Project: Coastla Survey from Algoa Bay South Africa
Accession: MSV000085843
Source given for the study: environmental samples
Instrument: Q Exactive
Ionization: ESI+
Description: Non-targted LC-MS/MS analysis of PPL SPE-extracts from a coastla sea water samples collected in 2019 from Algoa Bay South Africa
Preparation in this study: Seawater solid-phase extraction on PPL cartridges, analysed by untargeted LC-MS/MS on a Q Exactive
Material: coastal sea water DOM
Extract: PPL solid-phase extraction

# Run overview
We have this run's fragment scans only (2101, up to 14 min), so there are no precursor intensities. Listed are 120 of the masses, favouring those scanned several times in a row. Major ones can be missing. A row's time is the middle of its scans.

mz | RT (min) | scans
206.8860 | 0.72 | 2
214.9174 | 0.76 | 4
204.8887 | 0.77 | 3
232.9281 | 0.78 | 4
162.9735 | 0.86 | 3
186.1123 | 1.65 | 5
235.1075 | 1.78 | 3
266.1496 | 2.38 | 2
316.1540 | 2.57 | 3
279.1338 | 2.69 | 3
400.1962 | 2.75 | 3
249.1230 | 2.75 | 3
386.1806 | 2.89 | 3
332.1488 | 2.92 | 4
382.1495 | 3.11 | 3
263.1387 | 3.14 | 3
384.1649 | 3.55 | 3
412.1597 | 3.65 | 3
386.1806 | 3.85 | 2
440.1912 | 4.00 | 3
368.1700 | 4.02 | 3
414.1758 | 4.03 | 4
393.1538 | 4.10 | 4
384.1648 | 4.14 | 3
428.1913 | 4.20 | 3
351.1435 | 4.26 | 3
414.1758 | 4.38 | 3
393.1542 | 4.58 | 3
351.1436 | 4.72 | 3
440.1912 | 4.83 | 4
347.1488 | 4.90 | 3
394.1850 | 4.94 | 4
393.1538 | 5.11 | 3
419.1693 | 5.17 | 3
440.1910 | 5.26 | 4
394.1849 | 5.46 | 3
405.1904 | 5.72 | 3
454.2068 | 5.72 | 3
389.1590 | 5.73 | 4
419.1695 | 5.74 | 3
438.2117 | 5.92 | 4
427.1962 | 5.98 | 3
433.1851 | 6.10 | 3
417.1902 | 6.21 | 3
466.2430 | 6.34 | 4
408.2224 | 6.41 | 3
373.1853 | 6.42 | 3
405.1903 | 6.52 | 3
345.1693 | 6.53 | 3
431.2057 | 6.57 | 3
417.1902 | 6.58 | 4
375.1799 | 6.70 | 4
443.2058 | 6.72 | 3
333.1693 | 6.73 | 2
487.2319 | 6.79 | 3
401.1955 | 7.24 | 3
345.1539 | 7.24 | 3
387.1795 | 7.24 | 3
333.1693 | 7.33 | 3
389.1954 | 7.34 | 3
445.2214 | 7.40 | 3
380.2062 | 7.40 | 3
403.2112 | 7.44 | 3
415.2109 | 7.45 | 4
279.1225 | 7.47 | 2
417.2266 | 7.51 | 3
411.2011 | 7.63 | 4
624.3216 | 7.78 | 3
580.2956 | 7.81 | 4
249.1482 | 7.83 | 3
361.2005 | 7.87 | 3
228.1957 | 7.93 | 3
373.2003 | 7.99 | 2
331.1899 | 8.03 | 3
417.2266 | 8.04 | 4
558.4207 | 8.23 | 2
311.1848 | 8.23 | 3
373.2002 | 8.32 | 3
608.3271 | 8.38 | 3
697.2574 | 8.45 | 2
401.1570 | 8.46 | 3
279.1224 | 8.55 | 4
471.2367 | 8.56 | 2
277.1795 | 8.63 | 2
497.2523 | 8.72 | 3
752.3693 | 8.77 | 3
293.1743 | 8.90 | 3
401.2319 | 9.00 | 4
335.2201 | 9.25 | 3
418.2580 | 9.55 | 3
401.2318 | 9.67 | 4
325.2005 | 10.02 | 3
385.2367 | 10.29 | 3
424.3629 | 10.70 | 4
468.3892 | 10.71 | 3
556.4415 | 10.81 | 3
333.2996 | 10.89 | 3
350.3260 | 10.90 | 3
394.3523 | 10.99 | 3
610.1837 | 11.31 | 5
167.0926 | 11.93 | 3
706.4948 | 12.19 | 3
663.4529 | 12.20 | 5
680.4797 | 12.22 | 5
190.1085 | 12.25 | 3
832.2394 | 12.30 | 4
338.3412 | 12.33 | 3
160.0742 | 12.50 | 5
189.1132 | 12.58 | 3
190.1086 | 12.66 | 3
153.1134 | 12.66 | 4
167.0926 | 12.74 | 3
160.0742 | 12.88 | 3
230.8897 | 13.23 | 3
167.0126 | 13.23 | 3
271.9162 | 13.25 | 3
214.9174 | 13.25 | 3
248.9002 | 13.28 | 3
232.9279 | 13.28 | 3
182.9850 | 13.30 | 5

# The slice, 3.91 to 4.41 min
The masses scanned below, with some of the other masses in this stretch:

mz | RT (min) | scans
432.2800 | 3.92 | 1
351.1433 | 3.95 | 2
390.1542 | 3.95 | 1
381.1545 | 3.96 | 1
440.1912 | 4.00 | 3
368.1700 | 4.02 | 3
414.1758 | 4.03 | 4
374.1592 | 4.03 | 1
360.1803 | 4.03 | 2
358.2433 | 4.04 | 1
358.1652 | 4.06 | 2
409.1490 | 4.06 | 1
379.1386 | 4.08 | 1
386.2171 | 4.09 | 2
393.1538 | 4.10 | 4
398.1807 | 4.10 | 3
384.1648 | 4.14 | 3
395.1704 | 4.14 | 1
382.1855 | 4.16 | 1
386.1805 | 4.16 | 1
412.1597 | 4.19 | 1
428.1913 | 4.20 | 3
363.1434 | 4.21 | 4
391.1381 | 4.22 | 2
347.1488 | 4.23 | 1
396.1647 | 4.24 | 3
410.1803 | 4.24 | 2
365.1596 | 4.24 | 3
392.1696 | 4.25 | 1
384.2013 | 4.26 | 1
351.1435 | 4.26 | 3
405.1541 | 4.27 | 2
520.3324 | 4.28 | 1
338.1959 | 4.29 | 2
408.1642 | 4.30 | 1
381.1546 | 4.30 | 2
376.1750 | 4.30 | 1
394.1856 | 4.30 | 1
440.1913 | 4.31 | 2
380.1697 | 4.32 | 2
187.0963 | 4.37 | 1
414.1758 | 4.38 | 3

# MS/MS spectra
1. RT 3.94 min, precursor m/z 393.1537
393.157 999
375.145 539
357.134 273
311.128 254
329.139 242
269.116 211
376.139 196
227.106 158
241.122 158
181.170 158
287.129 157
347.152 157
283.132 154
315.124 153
Composition C20H25O8+; not identified further. (p = 1.00).
Peaks: 227.106 C15H15O2+; 241.122 C16H17O2+; 287.129 C17H19O4+; 311.128 C19H19O4+; 315.124 C18H19O5+; 329.139 C19H21O5+; 357.134 C20H21O6+; 375.145 C20H23O7+; 393.157 C20H25O8+ precursor

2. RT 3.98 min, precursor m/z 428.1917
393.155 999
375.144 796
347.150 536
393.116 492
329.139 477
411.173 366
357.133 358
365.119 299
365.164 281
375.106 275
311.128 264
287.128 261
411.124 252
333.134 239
Ion C20H30NO9+, likely [M+NH4]+ of C20H26O9; structure open. (p = 0.95).
Peaks: 287.128 C17H19O4+; 311.128 C19H19O4+; 329.139 C19H21O5+; 333.134 C18H21O6+; 347.150 C19H23O6+; 357.133 C20H21O6+; 375.144 C20H23O7+; 393.155 C20H25O8+

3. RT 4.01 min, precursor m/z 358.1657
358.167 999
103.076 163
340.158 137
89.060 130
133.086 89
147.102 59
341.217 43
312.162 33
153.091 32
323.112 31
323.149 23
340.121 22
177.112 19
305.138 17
Ion formula probably C20H24NO5+. A better scan would help confirm this. (p = 0.74).
Peaks: 103.076 C5H11O2+; 147.102 C7H15O3+; 153.091 C9H13O2+; 305.138 C17H21O5+; 358.167 C20H24NO5+ precursor

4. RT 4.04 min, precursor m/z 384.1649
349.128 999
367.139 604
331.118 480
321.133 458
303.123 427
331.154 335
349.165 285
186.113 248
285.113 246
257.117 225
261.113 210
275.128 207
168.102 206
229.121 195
Composition C18H26NO8+; not identified further. (p = 1.00).
Peaks: 168.102 C9H14NO2+; 186.113 C9H16NO3+; 257.117 C16H17O3+; 261.113 C15H17O4+; 275.128 C16H19O4+; 285.113 C17H17O4+; 303.123 C17H19O5+; 321.133 C17H21O6+; 331.118 C18H19O6+; 349.128 C18H21O7+; 367.139 C18H23O8+

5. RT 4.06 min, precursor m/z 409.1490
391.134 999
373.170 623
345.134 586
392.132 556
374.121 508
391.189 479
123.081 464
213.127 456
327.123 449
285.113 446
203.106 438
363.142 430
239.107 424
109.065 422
Composition C20H25O9+; not identified further. (p = 0.99).
Peaks: 109.065 C7H9O+; 123.081 C8H11O+; 203.106 C13H15O2+; 213.127 C15H17O+; 239.107 C16H15O2+; 285.113 C17H17O4+; 327.123 C19H19O5+; 345.134 C19H21O6+

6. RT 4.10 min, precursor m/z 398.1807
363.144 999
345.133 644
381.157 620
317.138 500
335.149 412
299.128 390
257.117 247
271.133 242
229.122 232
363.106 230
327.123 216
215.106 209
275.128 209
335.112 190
Ion C19H28NO8+, likely [M+NH4]+ of C19H24O8; structure open. (p = 0.96).
Peaks: 215.106 C14H15O2+; 229.122 C15H17O2+; 257.117 C16H17O3+; 271.133 C17H19O3+; 275.128 C16H19O4+; 299.128 C18H19O4+; 317.138 C18H21O5+; 327.123 C19H19O5+; 335.112 C17H19O7+; 335.149 C18H23O6+; 345.133 C19H21O6+; 363.144 C19H23O7+

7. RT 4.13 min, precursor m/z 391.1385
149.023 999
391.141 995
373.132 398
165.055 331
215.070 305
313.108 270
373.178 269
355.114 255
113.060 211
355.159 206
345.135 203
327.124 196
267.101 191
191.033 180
Composition C20H23O8+; not identified further. (p = 1.00).
Peaks: 113.060 C6H9O2+; 149.023 C8H5O3+; 165.055 C9H9O3+; 215.070 C13H11O3+; 267.101 C17H15O3+; 313.108 C18H17O5+; 327.124 C19H19O5+; 391.141 C20H23O8+ precursor
Candidates, with the chance of each: Eurycomanone, C=C1C(O)C2(O)OCC34C(CC5C(C)=CC(=O)C(O)C5(C)C23)OC(=O)C(O)C14O as [M+H-H2O]+ (0.10); Cordyanhydride A, CCC=CC1=C(CC(CC)CC2=C(CCC(=O)O)C(=O)OC2=O)C(=O)OC1=O as [M+H]+ (0.04); something else (0.86)

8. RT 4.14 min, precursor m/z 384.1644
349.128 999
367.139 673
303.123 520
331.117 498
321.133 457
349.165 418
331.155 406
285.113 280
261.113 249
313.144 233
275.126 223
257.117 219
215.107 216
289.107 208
Ion C18H26NO8+, likely [M+NH4]+ of C18H22O8; structure open. (p = 0.95).
Peaks: 215.107 C14H15O2+; 257.117 C16H17O3+; 261.113 C15H17O4+; 285.113 C17H17O4+; 289.107 C16H17O5+; 303.123 C17H19O5+; 321.133 C17H21O6+; 331.117 C18H19O6+; 349.128 C18H21O7+; 367.139 C18H23O8+

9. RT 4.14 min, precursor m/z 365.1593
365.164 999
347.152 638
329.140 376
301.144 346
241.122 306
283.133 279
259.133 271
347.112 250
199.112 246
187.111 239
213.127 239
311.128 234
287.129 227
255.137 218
Neutral losses: 2 H2O to 329.140, 3 H2O to 311.128, CH2O2 + H2O to 301.144.

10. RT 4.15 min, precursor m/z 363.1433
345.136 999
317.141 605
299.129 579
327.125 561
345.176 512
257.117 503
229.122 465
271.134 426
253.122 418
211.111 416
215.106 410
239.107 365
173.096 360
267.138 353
Ion C19H23O7+, likely [M+H]+ of C19H22O7; structure open. (p = 0.92).
Peaks: 173.096 C12H13O+; 211.111 C15H15O+; 215.106 C14H15O2+; 239.107 C16H15O2+; 253.122 C17H17O2+; 257.117 C16H17O3+; 267.138 C18H19O2+; 271.134 C17H19O3+; 299.129 C18H19O4+
Candidates for C19H22O7 [M+H]+, with the chance of each: Nagilactone C, CC(C)c1oc(=O)cc2c1C(O)C1OC(=O)C3(C)C(O)C4OC4C2(C)C13 (0.18); CC(CO)C1OC(=O)C=C2C3(C)CC4OC4C4(C)C(=O)OC(C34)C3OC213 (0.04); Diosbulbin C, CC12CC(c3ccoc3)OC13CC(OC3=O)C1C(C(=O)O)CC(O)CC12 (0.03); something else (0.75)

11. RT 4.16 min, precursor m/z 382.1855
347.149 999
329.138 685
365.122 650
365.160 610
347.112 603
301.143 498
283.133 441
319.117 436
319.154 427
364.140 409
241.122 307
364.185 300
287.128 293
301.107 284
Ion C19H28NO7+, likely [M+NH4]+ of C19H24O7; structure open. (p = 0.98).
Peaks: 241.122 C16H17O2+; 283.133 C18H19O3+; 287.128 C17H19O4+; 301.107 C17H17O5+; 301.143 C18H21O4+; 319.117 C17H19O6+; 319.154 C18H23O5+; 329.138 C19H21O5+; 347.149 C19H23O6+; 365.160 C19H25O7+

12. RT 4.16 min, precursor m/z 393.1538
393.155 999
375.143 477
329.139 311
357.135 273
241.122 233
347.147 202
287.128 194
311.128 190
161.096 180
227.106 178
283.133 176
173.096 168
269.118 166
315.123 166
Ion C20H25O8+, likely [M+H]+ of C20H24O8; structure open. (p = 0.90).
Peaks: 161.096 C11H13O+; 173.096 C12H13O+; 227.106 C15H15O2+; 241.122 C16H17O2+; 269.118 C17H17O3+; 283.133 C18H19O3+; 287.128 C17H19O4+; 311.128 C19H19O4+; 315.123 C18H19O5+; 329.139 C19H21O5+; 357.135 C20H21O6+; 393.155 C20H25O8+ precursor

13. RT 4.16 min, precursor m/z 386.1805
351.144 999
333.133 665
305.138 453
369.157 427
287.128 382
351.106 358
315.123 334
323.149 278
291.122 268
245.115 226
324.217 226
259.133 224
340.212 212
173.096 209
Ion C18H28NO8+, likely [M+NH4]+ of C18H24O8; structure open. (p = 0.94).
Peaks: 173.096 C12H13O+; 259.133 C16H19O3+; 287.128 C17H19O4+; 305.138 C17H21O5+; 315.123 C18H19O5+; 323.149 C17H23O6+; 333.133 C18H21O6+; 351.144 C18H23O7+

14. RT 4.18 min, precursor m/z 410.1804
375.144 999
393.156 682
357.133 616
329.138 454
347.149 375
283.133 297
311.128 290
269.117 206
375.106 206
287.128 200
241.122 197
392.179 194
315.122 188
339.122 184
Ion C20H28NO8+, likely [M+NH4]+ of C20H24O8; structure open. (p = 0.94).
Peaks: 241.122 C16H17O2+; 269.117 C17H17O3+; 283.133 C18H19O3+; 287.128 C17H19O4+; 311.128 C19H19O4+; 315.122 C18H19O5+; 329.138 C19H21O5+; 339.122 C20H19O5+; 347.149 C19H23O6+; 357.133 C20H21O6+; 375.144 C20H23O7+; 393.156 C20H25O8+

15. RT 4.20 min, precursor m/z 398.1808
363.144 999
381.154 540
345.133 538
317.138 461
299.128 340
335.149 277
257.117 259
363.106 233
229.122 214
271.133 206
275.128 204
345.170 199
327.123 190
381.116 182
Ion C19H28NO8+, likely [M+NH4]+ of C19H24O8; structure open. (p = 0.97).
Peaks: 229.122 C15H17O2+; 271.133 C17H19O3+; 275.128 C16H19O4+; 299.128 C18H19O4+; 317.138 C18H21O5+; 327.123 C19H19O5+; 335.149 C18H23O6+; 345.133 C19H21O6+; 363.144 C19H23O7+; 381.154 C19H25O8+

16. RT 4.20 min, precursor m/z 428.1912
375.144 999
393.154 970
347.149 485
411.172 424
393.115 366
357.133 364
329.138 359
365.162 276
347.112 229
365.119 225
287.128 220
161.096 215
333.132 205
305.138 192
Ion C20H30NO9+, likely [M+NH4]+ of C20H26O9; structure open. (p = 0.95).
Peaks: 161.096 C11H13O+; 287.128 C17H19O4+; 305.138 C17H21O5+; 329.138 C19H21O5+; 347.149 C19H23O6+; 357.133 C20H21O6+; 375.144 C20H23O7+; 393.154 C20H25O8+

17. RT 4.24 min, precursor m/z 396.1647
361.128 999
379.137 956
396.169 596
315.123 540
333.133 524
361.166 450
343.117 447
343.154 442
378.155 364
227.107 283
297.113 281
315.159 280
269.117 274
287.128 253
Neutral losses: H2O to 378.155, H2O + NH3 to 361.128.

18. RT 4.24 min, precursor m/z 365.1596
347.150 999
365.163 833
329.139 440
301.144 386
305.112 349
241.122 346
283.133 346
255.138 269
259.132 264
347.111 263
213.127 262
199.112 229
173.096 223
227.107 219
Neutral losses: H2O to 347.150, 2 H2O to 329.139, CH2O2 + H2O to 301.144. Formula candidates: C19H25O7+ 0.90. If right, neutral C19H24O7, [M+H]+. If C19H25O7+: peaks explained: 347.150 C19H23O6+, 329.139 C19H21O5+, 301.144 C18H21O4+, 283.133 C18H19O3+, 255.138 C17H19O2+, 241.122 C16H17O2+, 227.107 C15H15O2+, 213.127 C15H17O+, 199.112 C14H15O+, 173.096 C12H13O+.

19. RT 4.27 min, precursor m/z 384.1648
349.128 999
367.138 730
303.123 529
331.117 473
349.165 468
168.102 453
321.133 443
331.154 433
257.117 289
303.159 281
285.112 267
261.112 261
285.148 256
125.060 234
Composition C18H26NO8+; not identified further. (p = 1.00).
Peaks: 125.060 C7H9O2+; 168.102 C9H14NO2+; 257.117 C16H17O3+; 261.112 C15H17O4+; 285.112 C17H17O4+; 303.123 C17H19O5+

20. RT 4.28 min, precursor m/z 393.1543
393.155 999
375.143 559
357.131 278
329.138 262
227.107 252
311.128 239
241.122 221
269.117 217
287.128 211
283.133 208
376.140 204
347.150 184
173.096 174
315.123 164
Ion C20H25O8+, likely [M+H]+ of C20H24O8; structure open. (p = 0.91).
Peaks: 173.096 C12H13O+; 227.107 C15H15O2+; 241.122 C16H17O2+; 269.117 C17H17O3+; 283.133 C18H19O3+; 287.128 C17H19O4+; 311.128 C19H19O4+; 315.123 C18H19O5+; 329.138 C19H21O5+; 347.150 C19H23O6+; 375.143 C20H23O7+; 393.155 C20H25O8+ precursor

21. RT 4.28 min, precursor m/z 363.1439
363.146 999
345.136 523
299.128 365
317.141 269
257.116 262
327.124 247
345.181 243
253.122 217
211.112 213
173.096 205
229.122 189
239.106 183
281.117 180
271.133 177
Ion C19H23O7+, likely [M+H]+ of C19H22O7; structure open. (p = 0.92).
Peaks: 173.096 C12H13O+; 211.112 C15H15O+; 239.106 C16H15O2+; 253.122 C17H17O2+; 271.133 C17H19O3+; 281.117 C18H17O3+; 299.128 C18H19O4+; 327.124 C19H19O5+; 363.146 C19H23O7+ precursor
Candidates for C19H22O7 [M+H]+, with the chance of each: Nagilactone C, CC(C)c1oc(=O)cc2c1C(O)C1OC(=O)C3(C)C(O)C4OC4C2(C)C13 (0.12); something else (0.88)

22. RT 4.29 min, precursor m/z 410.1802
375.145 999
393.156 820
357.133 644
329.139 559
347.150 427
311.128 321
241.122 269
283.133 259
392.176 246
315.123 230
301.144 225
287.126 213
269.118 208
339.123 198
Neutral losses: H2O + NH3 to 375.145. Formula candidates: C20H28NO8+ 0.78. If right, neutral C20H24O8, [M+NH4]+. If C20H28NO8+: assigned product ions: 393.156 C20H25O8+, 375.145 C20H23O7+, 357.133 C20H21O6+, 347.150 C19H23O6+, 339.123 C20H19O5+, 329.139 C19H21O5+, 315.123 C18H19O5+, 311.128 C19H19O4+, 301.144 C18H21O4+, 283.133 C18H19O3+, 269.118 C17H17O3+, 241.122 C16H17O2+.

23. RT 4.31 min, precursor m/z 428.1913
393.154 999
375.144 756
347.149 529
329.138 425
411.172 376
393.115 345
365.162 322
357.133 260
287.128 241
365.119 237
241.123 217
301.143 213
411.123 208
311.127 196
Ion C20H30NO9+, likely [M+NH4]+ of C20H26O9; structure open. (p = 0.91).
Peaks: 287.128 C17H19O4+; 301.143 C18H21O4+; 329.138 C19H21O5+; 347.149 C19H23O6+; 375.144 C20H23O7+; 393.154 C20H25O8+

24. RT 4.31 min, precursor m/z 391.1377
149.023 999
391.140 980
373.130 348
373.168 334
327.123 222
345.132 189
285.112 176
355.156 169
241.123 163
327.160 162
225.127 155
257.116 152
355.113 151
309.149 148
Composition C20H23O8+; not identified further. A better scan would help confirm this. (p = 0.90).
Peaks: 149.023 C8H5O3+; 225.127 C16H17O+; 241.123 C16H17O2+; 285.112 C17H17O4+; 327.123 C19H19O5+; 391.140 C20H23O8+ precursor

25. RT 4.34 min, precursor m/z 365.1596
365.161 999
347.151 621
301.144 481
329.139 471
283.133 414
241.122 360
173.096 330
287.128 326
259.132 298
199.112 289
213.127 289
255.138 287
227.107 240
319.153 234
Ion C19H25O7+, likely [M+H]+ of C19H24O7; structure open. (p = 0.96).
Peaks: 173.096 C12H13O+; 199.112 C14H15O+; 213.127 C15H17O+; 227.107 C15H15O2+; 241.122 C16H17O2+; 255.138 C17H19O2+; 283.133 C18H19O3+; 287.128 C17H19O4+; 301.144 C18H21O4+; 329.139 C19H21O5+; 365.161 C19H25O7+ precursor

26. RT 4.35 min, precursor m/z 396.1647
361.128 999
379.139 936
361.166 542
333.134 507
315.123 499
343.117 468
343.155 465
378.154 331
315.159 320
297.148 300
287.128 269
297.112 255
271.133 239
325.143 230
Ion C19H26NO8+, likely [M+NH4]+ of C19H22O8; structure open. (p = 0.89).
Peaks: 271.133 C17H19O3+; 287.128 C17H19O4+; 297.112 C18H17O4+; 315.123 C18H19O5+; 333.134 C18H21O6+; 361.128 C19H21O7+; 379.139 C19H23O8+

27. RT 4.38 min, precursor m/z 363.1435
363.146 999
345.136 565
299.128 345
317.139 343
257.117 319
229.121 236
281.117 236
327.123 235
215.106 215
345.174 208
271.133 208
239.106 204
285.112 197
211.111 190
Ion C19H23O7+, likely [M+H]+ of C19H22O7; structure open. (p = 0.91).
Peaks: 211.111 C15H15O+; 215.106 C14H15O2+; 257.117 C16H17O3+; 271.133 C17H19O3+; 281.117 C18H17O3+; 285.112 C17H17O4+; 299.128 C18H19O4+; 317.139 C18H21O5+; 327.123 C19H19O5+; 363.146 C19H23O7+ precursor
Candidates for C19H22O7 [M+H]+, with the chance of each: Nagilactone C, CC(C)c1oc(=O)cc2c1C(O)C1OC(=O)C3(C)C(O)C4OC4C2(C)C13 (0.12); something else (0.88)

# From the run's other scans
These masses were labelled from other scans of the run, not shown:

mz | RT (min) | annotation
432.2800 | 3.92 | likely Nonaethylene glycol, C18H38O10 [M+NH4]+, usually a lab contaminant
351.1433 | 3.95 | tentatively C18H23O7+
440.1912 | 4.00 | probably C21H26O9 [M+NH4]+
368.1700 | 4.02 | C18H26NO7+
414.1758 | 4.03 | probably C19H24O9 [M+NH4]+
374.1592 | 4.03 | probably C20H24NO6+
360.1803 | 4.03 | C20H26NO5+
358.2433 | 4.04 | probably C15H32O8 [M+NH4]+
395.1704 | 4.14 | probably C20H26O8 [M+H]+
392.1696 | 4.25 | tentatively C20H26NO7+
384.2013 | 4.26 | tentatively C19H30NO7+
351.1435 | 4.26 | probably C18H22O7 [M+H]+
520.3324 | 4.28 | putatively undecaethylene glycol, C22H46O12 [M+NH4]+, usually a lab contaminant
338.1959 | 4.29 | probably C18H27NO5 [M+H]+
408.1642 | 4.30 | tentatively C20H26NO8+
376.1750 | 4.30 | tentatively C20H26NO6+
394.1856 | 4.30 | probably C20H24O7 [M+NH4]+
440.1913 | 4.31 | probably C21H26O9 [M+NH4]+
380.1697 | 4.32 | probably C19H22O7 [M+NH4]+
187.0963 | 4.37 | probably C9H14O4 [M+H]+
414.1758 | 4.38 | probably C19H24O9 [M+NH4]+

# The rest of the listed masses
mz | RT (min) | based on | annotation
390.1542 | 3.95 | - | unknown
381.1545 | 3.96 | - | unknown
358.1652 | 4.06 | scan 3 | tentatively C20H24NO5+
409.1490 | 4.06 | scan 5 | C20H25O9+
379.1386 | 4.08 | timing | probably [M+H-H2O]+ of the molecule that gives 414.1758 (C19H24O9)
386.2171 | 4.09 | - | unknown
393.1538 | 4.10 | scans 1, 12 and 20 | probably C20H24O8 [M+H]+
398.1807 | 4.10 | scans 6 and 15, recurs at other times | probably C19H24O8 [M+NH4]+ (perhaps background, or a peak's tail)
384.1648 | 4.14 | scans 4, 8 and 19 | probably C18H22O8 [M+NH4]+
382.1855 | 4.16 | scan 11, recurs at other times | probably C19H24O7 [M+NH4]+ (perhaps background, or a peak's tail)
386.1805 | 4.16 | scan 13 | probably C18H24O8 [M+NH4]+
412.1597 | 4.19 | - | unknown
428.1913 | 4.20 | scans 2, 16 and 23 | probably C20H26O9 [M+NH4]+
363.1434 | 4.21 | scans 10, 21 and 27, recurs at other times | probably C19H22O7 [M+H]+ (perhaps background, or a peak's tail)
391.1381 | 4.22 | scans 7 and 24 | C20H23O8+
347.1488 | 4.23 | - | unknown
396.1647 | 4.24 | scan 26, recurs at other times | probably C19H22O8 [M+NH4]+ (perhaps background, or a peak's tail)
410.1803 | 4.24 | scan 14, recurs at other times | probably C20H24O8 [M+NH4]+ (perhaps background, or a peak's tail)
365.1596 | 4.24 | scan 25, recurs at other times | probably C19H24O7 [M+H]+ (perhaps background, or a peak's tail)
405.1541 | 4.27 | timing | probably [M+H-H2O]+ of the molecule that gives 440.1913 (C21H26O9)
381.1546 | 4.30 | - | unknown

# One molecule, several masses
- At 4.03 min, 2 masses probably come from one molecule, C19H24O9: 414.1758 [M+NH4]+ and 379.1386 [M+H-H2O]+.
- At 4.31 min, 2 masses probably come from one molecule, C21H26O9: 440.1913 [M+NH4]+ and 405.1541 [M+H-H2O]+.